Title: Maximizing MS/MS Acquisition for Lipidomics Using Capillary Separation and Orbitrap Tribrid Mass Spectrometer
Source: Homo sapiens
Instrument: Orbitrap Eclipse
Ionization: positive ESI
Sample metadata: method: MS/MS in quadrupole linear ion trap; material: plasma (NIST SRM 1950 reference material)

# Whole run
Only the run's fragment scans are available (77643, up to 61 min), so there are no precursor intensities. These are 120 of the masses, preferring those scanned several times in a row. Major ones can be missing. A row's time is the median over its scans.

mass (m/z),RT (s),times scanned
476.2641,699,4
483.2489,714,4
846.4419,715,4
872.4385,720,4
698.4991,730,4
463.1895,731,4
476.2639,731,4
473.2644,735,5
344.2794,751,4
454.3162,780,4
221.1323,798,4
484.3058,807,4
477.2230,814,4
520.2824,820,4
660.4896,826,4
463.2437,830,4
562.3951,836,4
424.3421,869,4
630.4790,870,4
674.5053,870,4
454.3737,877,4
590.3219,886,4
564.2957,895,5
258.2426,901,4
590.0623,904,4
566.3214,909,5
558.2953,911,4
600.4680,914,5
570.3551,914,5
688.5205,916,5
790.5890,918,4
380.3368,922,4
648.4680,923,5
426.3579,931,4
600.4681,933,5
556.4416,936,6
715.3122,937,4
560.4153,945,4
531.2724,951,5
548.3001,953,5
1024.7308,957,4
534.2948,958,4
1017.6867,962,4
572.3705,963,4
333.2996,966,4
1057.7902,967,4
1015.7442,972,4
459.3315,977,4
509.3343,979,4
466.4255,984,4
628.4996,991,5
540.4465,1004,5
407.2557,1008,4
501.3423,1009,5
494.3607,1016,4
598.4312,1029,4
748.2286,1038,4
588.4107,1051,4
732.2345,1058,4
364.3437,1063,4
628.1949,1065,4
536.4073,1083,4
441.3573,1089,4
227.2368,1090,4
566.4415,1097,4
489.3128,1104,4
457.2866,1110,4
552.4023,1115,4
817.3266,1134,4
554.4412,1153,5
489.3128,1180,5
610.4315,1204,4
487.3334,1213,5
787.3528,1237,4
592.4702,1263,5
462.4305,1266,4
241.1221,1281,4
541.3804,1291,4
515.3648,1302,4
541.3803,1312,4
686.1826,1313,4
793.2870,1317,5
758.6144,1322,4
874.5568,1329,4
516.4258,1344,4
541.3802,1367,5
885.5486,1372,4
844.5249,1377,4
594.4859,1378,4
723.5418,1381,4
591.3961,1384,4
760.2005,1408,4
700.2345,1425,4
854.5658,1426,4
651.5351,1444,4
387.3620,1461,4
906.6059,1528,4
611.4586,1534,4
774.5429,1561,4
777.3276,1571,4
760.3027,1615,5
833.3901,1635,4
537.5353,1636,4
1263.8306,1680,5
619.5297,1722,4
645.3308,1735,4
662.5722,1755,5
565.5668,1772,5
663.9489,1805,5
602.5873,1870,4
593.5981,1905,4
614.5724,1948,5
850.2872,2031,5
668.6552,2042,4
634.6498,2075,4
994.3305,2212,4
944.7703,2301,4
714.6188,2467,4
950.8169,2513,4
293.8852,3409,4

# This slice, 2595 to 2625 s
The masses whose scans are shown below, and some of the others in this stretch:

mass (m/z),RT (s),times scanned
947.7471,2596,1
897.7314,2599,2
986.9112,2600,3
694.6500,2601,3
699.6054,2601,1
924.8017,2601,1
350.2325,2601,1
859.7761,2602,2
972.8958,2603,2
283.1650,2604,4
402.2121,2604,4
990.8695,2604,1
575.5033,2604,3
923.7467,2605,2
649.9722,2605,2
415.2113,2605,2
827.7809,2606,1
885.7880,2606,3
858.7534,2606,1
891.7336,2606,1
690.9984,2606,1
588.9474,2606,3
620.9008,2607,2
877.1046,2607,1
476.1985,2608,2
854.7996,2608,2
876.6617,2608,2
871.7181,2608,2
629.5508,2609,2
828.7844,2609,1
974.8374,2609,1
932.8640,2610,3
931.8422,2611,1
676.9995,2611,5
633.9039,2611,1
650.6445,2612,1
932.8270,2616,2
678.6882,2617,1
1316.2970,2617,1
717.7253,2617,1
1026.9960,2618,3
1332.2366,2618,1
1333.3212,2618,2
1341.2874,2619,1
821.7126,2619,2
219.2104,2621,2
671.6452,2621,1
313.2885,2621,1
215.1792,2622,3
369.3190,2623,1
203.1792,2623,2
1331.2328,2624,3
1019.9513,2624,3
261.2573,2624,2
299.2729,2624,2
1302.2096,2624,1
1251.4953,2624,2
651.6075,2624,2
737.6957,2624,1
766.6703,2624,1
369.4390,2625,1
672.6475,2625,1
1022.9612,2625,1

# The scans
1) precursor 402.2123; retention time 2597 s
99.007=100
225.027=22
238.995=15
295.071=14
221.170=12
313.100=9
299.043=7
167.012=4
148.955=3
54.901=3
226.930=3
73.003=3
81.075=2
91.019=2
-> Best ion formula, uncertain: C19H32NO8+. (p = 0.53)

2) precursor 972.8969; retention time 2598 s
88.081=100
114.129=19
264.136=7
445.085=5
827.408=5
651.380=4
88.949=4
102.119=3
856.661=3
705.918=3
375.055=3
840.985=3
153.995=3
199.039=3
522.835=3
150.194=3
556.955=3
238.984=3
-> Best ion formula, uncertain: C62H118NO6+. Much of the strong signal is not assigned to this ion.

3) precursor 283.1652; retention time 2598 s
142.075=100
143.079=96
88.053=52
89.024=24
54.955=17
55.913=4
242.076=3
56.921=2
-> Best ion formula, uncertain: C14H23N2O4+. This scan alone may not settle the call.

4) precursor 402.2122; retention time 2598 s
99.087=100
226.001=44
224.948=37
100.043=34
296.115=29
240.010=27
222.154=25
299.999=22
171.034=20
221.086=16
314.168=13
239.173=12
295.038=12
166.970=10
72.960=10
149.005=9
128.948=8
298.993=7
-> Reads as siloxane background ion. This scan alone may not settle the call. (p = 0.93)

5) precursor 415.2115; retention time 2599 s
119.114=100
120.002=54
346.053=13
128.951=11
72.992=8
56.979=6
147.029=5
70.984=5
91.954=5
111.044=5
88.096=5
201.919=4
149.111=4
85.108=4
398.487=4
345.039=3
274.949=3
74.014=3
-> Best ion formula, uncertain: C24H31O6+. Much of the strong signal is not assigned to this ion.

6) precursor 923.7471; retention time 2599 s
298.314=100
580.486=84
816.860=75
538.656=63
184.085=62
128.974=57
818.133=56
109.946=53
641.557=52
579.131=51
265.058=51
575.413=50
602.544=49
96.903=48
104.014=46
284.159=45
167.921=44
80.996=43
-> Best ion formula, uncertain: C57H104KO6+.

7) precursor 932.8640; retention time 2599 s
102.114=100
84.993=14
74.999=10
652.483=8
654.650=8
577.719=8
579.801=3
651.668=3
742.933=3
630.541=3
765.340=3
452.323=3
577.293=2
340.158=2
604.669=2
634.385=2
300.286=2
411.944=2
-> Best ion formula, uncertain: C59H114NO6+. Much of the strong signal is not assigned to this ion.

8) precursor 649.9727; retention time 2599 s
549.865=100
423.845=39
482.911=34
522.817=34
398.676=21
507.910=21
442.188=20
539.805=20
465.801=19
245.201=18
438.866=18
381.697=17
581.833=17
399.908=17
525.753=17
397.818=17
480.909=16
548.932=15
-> Reads as inorganic or metal-containing ion. (p = 0.65)

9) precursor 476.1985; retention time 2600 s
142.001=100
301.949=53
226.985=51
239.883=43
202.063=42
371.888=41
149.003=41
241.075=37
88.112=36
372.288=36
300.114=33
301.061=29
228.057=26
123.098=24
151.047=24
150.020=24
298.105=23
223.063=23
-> No confident match or formula.

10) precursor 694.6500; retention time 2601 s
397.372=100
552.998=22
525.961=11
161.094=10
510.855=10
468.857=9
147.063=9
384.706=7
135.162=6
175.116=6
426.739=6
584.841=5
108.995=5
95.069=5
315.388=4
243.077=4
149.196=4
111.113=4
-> The ion is C47H84NO2+. This scan alone may not settle the call.

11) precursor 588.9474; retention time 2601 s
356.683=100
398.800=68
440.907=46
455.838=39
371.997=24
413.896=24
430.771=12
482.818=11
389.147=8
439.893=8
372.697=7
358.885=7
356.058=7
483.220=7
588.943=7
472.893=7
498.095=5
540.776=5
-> Reads as inorganic or metal-containing ion. (p = 0.65)

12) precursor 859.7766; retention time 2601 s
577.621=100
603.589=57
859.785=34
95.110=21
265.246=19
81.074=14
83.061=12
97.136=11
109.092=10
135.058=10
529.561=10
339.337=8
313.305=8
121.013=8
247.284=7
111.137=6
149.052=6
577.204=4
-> Best ion formula, uncertain: C55H103O6+. This scan alone may not settle the call. Much of the strong signal is not assigned to this ion.

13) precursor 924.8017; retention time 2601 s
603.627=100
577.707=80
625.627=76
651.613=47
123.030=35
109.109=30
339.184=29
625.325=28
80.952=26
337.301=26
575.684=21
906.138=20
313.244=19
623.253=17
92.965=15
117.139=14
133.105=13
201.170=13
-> The ion is C59H106NO6+.

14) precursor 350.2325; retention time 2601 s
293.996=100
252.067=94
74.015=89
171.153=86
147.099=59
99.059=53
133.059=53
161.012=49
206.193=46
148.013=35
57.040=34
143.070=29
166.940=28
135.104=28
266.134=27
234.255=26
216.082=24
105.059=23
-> Best ion formula, uncertain: C20H32NO4+. Much of the strong signal is not assigned to this ion.

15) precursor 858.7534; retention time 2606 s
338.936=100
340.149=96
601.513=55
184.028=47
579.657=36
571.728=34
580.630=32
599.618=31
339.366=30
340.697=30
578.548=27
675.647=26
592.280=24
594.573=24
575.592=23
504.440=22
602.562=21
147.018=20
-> Best ion formula, uncertain: C54H100NO6+.

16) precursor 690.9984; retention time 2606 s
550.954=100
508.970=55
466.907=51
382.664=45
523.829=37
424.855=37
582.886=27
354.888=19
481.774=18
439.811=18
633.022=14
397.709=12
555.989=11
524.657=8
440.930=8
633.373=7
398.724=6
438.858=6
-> Reads as inorganic or metal-containing ion. (p = 0.65)

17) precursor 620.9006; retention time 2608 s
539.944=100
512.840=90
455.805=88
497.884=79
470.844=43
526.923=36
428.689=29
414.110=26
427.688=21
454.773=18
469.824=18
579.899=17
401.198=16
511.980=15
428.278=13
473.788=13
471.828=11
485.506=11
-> Reads as inorganic or metal-containing ion. (p = 0.65)

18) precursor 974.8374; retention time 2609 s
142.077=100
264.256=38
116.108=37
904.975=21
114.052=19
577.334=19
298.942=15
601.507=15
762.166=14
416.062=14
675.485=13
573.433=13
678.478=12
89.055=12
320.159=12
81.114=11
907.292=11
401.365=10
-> Best ion formula, uncertain: C60H112NO8+.

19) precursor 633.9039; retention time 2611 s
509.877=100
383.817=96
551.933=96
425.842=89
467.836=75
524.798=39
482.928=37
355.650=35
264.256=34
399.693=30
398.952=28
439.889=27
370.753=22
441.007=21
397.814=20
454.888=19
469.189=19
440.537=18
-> Reads as inorganic or metal-containing ion. (p = 0.65)

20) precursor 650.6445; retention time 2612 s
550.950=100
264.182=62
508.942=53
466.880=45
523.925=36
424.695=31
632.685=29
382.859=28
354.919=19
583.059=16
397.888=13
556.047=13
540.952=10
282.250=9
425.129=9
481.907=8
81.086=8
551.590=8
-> Reads as inorganic or metal-containing ion. (p = 0.65)

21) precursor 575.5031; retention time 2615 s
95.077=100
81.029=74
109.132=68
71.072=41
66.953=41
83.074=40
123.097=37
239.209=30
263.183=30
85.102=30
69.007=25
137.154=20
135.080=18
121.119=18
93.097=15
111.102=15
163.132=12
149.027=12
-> The ion is C37H67O4+. This scan alone may not settle the call.

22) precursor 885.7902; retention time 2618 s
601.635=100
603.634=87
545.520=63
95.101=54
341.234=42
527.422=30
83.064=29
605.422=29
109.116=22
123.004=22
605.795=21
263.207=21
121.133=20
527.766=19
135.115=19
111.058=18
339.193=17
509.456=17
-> Best ion formula, uncertain: C57H105O6+.

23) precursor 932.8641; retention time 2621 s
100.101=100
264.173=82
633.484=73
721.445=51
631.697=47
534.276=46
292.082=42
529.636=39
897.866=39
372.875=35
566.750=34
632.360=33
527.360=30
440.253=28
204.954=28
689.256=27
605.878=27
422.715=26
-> Best ion formula, uncertain: C59H114NO6+. Much of the strong signal is not assigned to this ion.

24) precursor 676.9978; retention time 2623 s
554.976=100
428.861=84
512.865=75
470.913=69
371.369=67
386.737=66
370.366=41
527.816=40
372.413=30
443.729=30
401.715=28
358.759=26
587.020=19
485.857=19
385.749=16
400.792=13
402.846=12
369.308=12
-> Reads as inorganic or metal-containing ion. (p = 0.65)

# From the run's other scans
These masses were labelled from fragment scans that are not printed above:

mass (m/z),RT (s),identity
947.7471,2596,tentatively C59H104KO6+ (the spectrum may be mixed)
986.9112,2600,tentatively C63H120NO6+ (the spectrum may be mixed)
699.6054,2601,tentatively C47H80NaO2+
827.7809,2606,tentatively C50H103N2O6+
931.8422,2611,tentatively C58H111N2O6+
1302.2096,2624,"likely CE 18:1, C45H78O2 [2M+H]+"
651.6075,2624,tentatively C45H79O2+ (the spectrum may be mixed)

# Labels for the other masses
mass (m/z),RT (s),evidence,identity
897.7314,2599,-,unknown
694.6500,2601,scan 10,probably C47H84NO2+
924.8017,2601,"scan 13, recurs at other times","probably C59H106NO6+ (perhaps background, or a peak's tail)"
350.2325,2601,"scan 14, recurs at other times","tentatively C20H32NO4+ (the spectrum may be mixed) (perhaps background, or a peak's tail)"
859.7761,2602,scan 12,tentatively C55H103O6+ (the spectrum may be mixed)
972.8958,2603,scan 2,tentatively C62H118NO6+ (the spectrum may be mixed)
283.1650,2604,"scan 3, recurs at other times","tentatively C14H23N2O4+ (perhaps background, or a peak's tail)"
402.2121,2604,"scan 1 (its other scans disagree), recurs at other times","tentatively C19H32NO8+ (perhaps background, or a peak's tail)"
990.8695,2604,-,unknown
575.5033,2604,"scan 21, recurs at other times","probably C37H67O4+ (perhaps background, or a peak's tail)"
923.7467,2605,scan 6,tentatively C57H104KO6+
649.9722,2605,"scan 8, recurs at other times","probably an inorganic or metal-containing ion (perhaps background, or a peak's tail)"
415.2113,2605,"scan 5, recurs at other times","tentatively C24H31O6+ (the spectrum may be mixed) (perhaps background, or a peak's tail)"
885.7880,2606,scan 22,tentatively C57H105O6+
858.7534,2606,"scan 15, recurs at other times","tentatively C54H100NO6+ (perhaps background, or a peak's tail)"
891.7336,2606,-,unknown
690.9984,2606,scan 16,probably an inorganic or metal-containing ion
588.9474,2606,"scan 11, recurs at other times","probably an inorganic or metal-containing ion (perhaps background, or a peak's tail)"
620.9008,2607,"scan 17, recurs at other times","probably an inorganic or metal-containing ion (perhaps background, or a peak's tail)"
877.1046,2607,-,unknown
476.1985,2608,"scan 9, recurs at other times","unknown (perhaps background, or a peak's tail)"
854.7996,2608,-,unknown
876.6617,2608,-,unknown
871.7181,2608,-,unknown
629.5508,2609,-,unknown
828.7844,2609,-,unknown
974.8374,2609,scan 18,tentatively C60H112NO8+
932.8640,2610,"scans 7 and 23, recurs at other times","tentatively C59H114NO6+ (the spectrum may be mixed) (perhaps background, or a peak's tail)"
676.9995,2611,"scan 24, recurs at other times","probably an inorganic or metal-containing ion (perhaps background, or a peak's tail)"
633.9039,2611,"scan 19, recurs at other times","probably an inorganic or metal-containing ion (perhaps background, or a peak's tail)"
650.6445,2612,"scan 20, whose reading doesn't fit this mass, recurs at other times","unknown (perhaps background, or a peak's tail)"
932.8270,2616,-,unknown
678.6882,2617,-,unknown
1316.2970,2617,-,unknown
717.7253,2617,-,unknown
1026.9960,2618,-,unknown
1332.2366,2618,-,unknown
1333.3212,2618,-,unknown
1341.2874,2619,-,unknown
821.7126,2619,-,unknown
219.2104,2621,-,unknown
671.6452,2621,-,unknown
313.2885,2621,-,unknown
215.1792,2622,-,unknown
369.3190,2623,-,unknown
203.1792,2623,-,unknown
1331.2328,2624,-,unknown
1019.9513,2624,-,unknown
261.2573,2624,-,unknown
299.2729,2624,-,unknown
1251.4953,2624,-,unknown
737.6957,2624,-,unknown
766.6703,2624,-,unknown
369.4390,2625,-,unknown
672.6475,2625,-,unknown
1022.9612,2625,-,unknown